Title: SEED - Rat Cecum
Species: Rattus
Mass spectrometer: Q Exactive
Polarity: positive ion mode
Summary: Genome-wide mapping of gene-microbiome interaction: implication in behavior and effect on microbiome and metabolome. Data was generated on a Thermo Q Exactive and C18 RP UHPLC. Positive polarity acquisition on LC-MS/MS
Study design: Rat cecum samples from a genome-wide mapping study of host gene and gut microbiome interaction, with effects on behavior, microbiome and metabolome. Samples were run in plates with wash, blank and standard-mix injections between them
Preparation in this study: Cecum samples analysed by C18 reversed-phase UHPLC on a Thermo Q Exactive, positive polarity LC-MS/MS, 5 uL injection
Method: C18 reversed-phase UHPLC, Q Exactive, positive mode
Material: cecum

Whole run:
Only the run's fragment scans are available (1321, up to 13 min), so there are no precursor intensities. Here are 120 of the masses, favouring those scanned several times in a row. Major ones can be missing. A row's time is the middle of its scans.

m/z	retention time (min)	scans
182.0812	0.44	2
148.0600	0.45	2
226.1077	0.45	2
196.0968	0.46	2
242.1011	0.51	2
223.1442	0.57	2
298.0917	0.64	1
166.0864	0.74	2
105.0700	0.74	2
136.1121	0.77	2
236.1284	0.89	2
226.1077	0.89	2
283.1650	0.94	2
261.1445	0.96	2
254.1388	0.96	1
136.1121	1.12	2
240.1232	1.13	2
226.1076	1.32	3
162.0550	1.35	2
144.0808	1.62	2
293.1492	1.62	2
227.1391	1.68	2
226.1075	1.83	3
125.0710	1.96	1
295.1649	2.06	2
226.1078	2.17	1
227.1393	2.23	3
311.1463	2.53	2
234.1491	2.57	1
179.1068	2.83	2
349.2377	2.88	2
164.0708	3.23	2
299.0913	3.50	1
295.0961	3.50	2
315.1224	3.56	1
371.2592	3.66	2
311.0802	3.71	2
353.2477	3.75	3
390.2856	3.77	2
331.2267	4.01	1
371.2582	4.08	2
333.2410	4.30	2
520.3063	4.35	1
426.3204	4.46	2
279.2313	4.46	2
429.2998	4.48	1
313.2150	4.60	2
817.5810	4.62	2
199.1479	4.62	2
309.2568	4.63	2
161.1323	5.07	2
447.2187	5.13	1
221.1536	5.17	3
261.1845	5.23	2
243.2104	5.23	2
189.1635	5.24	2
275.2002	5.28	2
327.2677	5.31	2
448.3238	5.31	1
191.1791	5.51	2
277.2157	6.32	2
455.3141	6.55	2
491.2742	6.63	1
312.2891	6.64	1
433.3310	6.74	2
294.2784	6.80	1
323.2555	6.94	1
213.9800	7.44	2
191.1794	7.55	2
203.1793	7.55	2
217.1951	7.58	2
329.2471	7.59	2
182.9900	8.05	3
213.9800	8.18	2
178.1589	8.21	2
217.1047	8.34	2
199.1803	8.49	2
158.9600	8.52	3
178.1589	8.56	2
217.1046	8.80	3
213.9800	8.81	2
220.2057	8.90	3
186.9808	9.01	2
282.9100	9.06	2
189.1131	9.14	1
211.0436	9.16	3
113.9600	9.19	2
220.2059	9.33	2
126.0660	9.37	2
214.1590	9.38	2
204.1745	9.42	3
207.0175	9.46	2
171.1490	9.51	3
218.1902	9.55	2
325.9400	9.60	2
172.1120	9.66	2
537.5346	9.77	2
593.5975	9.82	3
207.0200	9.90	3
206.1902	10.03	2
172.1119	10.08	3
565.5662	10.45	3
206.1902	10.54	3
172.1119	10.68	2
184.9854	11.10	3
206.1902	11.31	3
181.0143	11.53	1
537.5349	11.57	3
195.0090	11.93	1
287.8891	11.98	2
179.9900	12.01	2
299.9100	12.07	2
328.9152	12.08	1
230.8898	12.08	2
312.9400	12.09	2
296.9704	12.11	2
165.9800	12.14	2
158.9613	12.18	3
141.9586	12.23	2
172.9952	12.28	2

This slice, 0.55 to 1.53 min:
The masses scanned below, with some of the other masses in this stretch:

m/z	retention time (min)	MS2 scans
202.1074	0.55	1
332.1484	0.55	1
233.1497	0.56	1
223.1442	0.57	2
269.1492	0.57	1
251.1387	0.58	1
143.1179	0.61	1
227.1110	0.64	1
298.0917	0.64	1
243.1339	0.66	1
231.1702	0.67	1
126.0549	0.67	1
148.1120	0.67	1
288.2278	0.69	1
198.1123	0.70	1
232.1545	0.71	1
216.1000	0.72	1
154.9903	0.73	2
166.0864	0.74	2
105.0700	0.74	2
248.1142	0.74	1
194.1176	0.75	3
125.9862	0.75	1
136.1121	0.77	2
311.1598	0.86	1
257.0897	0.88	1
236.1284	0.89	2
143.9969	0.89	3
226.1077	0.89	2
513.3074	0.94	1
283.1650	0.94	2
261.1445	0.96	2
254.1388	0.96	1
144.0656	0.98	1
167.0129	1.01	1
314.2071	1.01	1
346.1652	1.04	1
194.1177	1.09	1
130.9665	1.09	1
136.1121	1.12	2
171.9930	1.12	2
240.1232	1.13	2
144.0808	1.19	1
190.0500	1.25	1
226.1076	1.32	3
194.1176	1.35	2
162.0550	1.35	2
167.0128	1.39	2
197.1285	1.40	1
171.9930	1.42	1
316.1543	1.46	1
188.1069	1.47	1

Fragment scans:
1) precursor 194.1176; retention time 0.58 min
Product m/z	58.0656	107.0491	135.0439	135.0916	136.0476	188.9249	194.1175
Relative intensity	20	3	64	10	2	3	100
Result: [M]+ of C11H16NO2; best candidate, uncertain: (4-carboxyphenyl)methyl-trimethylazanium, C[N+](C)(C)Cc1ccc(C(=O)O)cc1.
Chance of each structure for C11H16NO2 [M]+:
  (4-carboxyphenyl)methyl-trimethylazanium, C[N+](C)(C)Cc1ccc(C(=O)O)cc1: 57%
  (3-carboxyphenyl)methyl-trimethylazanium, C[N+](C)(C)Cc1cccc(C(=O)O)c1: 6%
  something else: 37%
Fragment ions:
  58.0656 = C3H8N+ (loss of C8H8O2)
  107.0491 = C7H7O+ (loss of C4H9NO)
  135.0439 = C8H7O2+ (loss of C3H9N)
  194.1175 = precursor

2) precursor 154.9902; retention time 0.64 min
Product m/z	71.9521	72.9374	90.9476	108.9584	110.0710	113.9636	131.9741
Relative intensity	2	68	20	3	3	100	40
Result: Reads as inorganic or metal-containing ion.

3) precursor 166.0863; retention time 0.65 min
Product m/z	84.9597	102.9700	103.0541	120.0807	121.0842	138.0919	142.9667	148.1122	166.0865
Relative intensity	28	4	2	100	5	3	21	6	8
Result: Likely Phenylalanine, NC(Cc1ccccc1)C(=O)O (C9H11NO2, [M+H]+). This scan alone may not settle the call.
Chance of each structure for C9H11NO2 [M+H]+:
  Phenylalanine, NC(Cc1ccccc1)C(=O)O: 81%
  something else: 19%
Fragment ions:
  120.0807 = C8H10N+ phenylalanine immonium
  166.0865 = precursor

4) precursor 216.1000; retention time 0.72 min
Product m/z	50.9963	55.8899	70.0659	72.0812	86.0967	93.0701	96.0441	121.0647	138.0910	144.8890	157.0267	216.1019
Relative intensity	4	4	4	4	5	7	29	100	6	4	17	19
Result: C13H14NO2+; most likely C13H13NO2 as [M+H]+. No structure assigned.
Fragment ions:
  93.0701 = C7H9+ (loss of C6H5NO2)
  96.0441 = C5H6NO+ (loss of C8H8O)
  121.0647 = C8H9O+ (loss of C5H5NO)
  216.1019 = precursor

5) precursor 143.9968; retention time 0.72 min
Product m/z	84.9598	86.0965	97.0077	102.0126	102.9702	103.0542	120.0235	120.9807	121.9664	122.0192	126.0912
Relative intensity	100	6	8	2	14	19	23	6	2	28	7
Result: Reads as inorganic or metal-containing ion. This scan alone may not settle the call.

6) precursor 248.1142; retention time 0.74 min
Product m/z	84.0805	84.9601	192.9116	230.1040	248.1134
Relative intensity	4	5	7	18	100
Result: C11H14N5O2+; most likely C11H13N5O2 as [M+H]+. No structure assigned. This scan alone may not settle the call.
Fragment ions:
  84.0805 = C5H10N+ (loss of C6H4N4O2)
  230.1040 = C11H12N5O+ (loss of H2O)
  248.1134 = precursor

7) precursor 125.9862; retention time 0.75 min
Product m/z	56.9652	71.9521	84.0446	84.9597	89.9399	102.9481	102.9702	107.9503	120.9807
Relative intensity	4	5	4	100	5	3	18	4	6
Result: Reads as inorganic or metal-containing ion.

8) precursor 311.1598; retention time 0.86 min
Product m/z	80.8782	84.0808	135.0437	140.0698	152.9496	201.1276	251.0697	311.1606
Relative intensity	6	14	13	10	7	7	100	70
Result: Tentative composition C15H23N2O5+. This scan alone may not settle the call. Some main peaks are unassigned, so the spectrum may be mixed.

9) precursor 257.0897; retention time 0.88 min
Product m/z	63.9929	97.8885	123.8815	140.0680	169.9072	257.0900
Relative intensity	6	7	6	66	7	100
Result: Tentative composition C12H14N2NaO3+.

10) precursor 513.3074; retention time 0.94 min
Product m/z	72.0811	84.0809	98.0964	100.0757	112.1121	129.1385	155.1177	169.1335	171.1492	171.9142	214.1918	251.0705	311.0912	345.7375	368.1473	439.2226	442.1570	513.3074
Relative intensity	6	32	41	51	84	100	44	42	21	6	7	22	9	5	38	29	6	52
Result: Small ions: 171.1492 C9H19N2O+, 169.1335 C9H17N2O+, 155.1177 C8H15N2O+, 129.1385 C7H17N2+, 112.1121 C7H14N+, 100.0757 C5H10NO+, 98.0964 C6H12N+, 84.0809 C5H10N+, 72.0811 C4H10N+. Possible markers: 84.0809 (lysine or pipecolate immonium).

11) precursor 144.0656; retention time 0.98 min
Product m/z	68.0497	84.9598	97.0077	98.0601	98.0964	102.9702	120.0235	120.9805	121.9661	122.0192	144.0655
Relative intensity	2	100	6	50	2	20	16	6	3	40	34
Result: Tentative composition C6H10NO3+. This spectrum alone may not be enough to confirm it. Some main peaks are unassigned, so the spectrum may be mixed.

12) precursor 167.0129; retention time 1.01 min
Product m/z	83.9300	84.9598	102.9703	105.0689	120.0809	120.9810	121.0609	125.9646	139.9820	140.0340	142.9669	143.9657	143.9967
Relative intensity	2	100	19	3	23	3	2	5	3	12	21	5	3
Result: Reads as calcium adduct ion (CaC5H7N2O2+).

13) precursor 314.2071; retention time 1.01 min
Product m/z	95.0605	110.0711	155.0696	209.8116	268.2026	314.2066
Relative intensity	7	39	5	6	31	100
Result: C15H28N3O4+; most likely C15H27N3O4 as [M+H]+. No structure assigned.
Fragment ions:
  95.0605 = C5H7N2+
  110.0711 = C5H8N3+
  155.0696 = C8H11O3+ (loss of C7H17N3O)
  268.2026 = C14H26N3O2+ (loss of CH2O2)
  314.2066 = precursor

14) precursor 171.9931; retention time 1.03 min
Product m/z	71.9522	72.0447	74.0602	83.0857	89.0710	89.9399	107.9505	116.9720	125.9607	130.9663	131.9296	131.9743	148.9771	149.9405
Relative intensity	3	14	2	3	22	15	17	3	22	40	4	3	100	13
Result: Reads as inorganic or metal-containing ion.

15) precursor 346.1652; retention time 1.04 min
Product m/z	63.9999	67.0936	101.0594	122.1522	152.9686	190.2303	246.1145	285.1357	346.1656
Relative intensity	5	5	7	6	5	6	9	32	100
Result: Tentative composition C19H24NO5+. This scan alone may not settle the call.
Chance of each structure for C19H23NO5 [M+H]+:
  COC(=O)C12CCC(=O)c3c(C)ccc(c31)N(C(=O)OC(C)(C)C)C2: 6%
  COC(=O)C12CCC(=O)c3ccc(C)c(c31)N(C(=O)OC(C)(C)C)C2: 3%
  Metaphanine, COc1ccc2c(c1OC)C13CCC(=O)C4(O)OC2CC41N(C)CC3: 3%
  something else: 88%
Fragment ions:
  101.0594 = C5H9O2+
  285.1357 = C17H19NO3+•
  346.1656 = precursor

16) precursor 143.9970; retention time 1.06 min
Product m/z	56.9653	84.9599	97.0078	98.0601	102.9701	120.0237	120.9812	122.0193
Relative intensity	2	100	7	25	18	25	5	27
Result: Reads as inorganic or metal-containing ion. This scan alone may not settle the call.

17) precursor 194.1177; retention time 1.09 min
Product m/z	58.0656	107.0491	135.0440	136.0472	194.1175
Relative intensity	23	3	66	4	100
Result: [M]+ of C11H16NO2; best candidate, uncertain: (4-carboxyphenyl)methyl-trimethylazanium, C[N+](C)(C)Cc1ccc(C(=O)O)cc1.
Chance of each structure for C11H16NO2 [M]+:
  (4-carboxyphenyl)methyl-trimethylazanium, C[N+](C)(C)Cc1ccc(C(=O)O)cc1: 58%
  (3-carboxyphenyl)methyl-trimethylazanium, C[N+](C)(C)Cc1cccc(C(=O)O)c1: 6%
  something else: 36%
Fragment ions:
  58.0656 = C3H8N+ (loss of C8H8O2)
  107.0491 = C7H7O+ (loss of C4H9NO)
  135.0440 = C8H7O2+ (loss of C3H9N)
  194.1175 = precursor

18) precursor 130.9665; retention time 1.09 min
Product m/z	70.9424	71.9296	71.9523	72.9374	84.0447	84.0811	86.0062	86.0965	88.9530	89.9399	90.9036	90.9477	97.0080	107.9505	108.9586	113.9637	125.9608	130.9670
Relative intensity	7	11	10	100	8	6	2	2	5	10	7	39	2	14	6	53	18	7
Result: Reads as inorganic or metal-containing ion.

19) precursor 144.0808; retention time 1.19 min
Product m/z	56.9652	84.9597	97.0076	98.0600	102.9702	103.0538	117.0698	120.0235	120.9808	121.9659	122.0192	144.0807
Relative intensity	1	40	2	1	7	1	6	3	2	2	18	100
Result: Reads as inorganic or metal-containing ion. This scan alone may not settle the call.

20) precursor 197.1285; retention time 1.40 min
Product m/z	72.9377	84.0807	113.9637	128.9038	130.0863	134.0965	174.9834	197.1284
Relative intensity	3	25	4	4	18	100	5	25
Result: Likely alpha-Amino-1H-pyrrole-1-hexanoic acid, NC(CCCCn1cccc1)C(=O)O (C10H16N2O2, [M+H]+).
Chance of each structure for C10H16N2O2 [M+H]+:
  alpha-Amino-1H-pyrrole-1-hexanoic acid, NC(CCCCn1cccc1)C(=O)O: 72%
  something else: 28%
Fragment ions:
  84.0807 = C5H10N+ (loss of C5H7NO2)
  130.0863 = C6H12NO2+ (*CCCCC(N)C(=O)O)
  134.0965 = C9H12N+ (loss of CH5NO2)
  197.1284 = precursor

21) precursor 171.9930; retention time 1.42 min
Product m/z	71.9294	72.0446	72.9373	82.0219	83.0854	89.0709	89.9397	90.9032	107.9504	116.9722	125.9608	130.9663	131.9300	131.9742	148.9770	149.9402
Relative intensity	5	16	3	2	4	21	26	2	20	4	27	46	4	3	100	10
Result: Reads as inorganic or metal-containing ion.

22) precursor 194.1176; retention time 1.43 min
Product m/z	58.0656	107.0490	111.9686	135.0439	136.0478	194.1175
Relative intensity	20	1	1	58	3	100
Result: [M]+ of C11H16NO2; best candidate, uncertain: (4-carboxyphenyl)methyl-trimethylazanium, C[N+](C)(C)Cc1ccc(C(=O)O)cc1.
Chance of each structure for C11H16NO2 [M]+:
  (4-carboxyphenyl)methyl-trimethylazanium, C[N+](C)(C)Cc1ccc(C(=O)O)cc1: 58%
  (3-carboxyphenyl)methyl-trimethylazanium, C[N+](C)(C)Cc1cccc(C(=O)O)c1: 6%
  something else: 36%
Fragment ions:
  58.0656 = C3H8N+ (loss of C8H8O2)
  135.0439 = C8H7O2+ (loss of C3H9N)
  194.1175 = precursor

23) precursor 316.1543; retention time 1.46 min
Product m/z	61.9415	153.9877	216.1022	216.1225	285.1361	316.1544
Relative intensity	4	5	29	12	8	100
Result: C18H22NO4+; most likely C18H21NO4 as [M+H]+. No structure assigned.
Fragment ions:
  216.1022 = C13H14NO2+ (loss of C5H8O2)
  216.1225 = C10H18NO4+ (loss of C8H4)
  285.1361 = C17H19NO3+•
  316.1544 = precursor

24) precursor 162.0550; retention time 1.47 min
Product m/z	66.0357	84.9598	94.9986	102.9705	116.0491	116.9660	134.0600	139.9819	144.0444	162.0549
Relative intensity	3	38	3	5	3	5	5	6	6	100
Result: Tentative composition C9H8NO2+.

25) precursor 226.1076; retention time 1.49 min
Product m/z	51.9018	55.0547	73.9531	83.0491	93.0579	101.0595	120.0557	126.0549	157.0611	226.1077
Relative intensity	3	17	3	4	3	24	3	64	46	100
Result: Tentative composition C11H16NO4+.
Chance of each structure for C11H15NO4 [M+H]+:
  5-(3-hydroxy-2-methyl-4-oxo-1-pyridinyl)pentanoic acid, Cc1c(O)c(=O)ccn1CCCCC(=O)O: 35%
  something else: 65%
Fragment ions:
  55.0547 = C4H7+ (loss of C7H9NO4)
  83.0491 = C5H7O+ (loss of C6H9NO3)
  101.0595 = C5H9O2+ (loss of C6H7NO2)
  126.0549 = C6H8NO2+ (loss of C5H8O2)
  226.1077 = precursor

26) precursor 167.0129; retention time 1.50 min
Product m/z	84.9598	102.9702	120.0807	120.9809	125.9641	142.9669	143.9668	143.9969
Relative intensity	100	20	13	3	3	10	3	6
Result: Reads as calcium adduct ion (CaC5H7N2O2+).

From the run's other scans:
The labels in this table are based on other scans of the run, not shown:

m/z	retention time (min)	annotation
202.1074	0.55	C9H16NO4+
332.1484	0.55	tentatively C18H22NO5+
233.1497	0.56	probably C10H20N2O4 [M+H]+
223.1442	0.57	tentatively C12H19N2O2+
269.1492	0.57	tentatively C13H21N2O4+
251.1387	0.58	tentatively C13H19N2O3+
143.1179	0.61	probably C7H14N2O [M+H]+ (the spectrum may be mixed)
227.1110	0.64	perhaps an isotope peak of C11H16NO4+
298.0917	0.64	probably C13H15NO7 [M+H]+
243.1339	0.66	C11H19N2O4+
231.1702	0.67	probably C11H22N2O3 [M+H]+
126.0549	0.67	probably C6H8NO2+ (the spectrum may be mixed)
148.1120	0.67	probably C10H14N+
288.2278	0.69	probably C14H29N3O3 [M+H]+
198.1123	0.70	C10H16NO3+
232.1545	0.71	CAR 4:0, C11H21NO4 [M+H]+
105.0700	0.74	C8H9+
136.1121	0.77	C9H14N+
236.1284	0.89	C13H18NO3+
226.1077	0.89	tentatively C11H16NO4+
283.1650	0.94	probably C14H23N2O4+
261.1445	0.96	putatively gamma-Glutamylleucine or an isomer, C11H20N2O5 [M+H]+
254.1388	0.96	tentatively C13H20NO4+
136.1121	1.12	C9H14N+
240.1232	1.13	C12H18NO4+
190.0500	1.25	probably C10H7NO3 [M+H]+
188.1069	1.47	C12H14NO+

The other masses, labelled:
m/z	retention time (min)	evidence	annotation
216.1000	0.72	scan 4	probably C13H13NO2 [M+H]+
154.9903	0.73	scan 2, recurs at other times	probably an inorganic or metal-containing ion (perhaps background, or a peak's tail)
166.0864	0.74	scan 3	likely Phenylalanine, C9H11NO2 [M+H]+
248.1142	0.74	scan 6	probably C11H13N5O2 [M+H]+
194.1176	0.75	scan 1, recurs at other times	tentatively (4-carboxyphenyl)methyl-trimethylazanium, C11H16NO2 [M]+, usually a lab contaminant (perhaps background, or a peak's tail)
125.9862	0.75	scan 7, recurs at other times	probably an inorganic or metal-containing ion (perhaps background, or a peak's tail)
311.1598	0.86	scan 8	tentatively C15H23N2O5+ (the spectrum may be mixed)
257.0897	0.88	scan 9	tentatively C12H14N2NaO3+
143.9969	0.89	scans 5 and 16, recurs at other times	probably an inorganic or metal-containing ion (perhaps background, or a peak's tail)
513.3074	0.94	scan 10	unassigned
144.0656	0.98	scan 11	tentatively C6H10NO3+ (the spectrum may be mixed)
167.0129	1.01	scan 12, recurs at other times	probably a calcium adduct ion (perhaps background, or a peak's tail)
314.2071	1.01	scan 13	probably C15H27N3O4 [M+H]+
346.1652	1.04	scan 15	tentatively C19H24NO5+
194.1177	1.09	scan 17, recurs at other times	tentatively (4-carboxyphenyl)methyl-trimethylazanium, C11H16NO2 [M]+, usually a lab contaminant (perhaps background, or a peak's tail)
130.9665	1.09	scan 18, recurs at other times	probably an inorganic or metal-containing ion (perhaps background, or a peak's tail)
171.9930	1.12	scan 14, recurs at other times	probably an inorganic or metal-containing ion (perhaps background, or a peak's tail)
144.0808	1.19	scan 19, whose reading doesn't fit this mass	unassigned
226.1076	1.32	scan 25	tentatively C11H16NO4+
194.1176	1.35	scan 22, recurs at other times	tentatively (4-carboxyphenyl)methyl-trimethylazanium, C11H16NO2 [M]+, usually a lab contaminant (perhaps background, or a peak's tail)
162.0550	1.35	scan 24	tentatively C9H8NO2+
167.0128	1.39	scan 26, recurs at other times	probably a calcium adduct ion (perhaps background, or a peak's tail)
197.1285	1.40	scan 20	likely alpha-Amino-1H-pyrrole-1-hexanoic acid, C10H16N2O2 [M+H]+
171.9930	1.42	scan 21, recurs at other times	probably an inorganic or metal-containing ion (perhaps background, or a peak's tail)
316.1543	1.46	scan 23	probably C18H21NO4 [M+H]+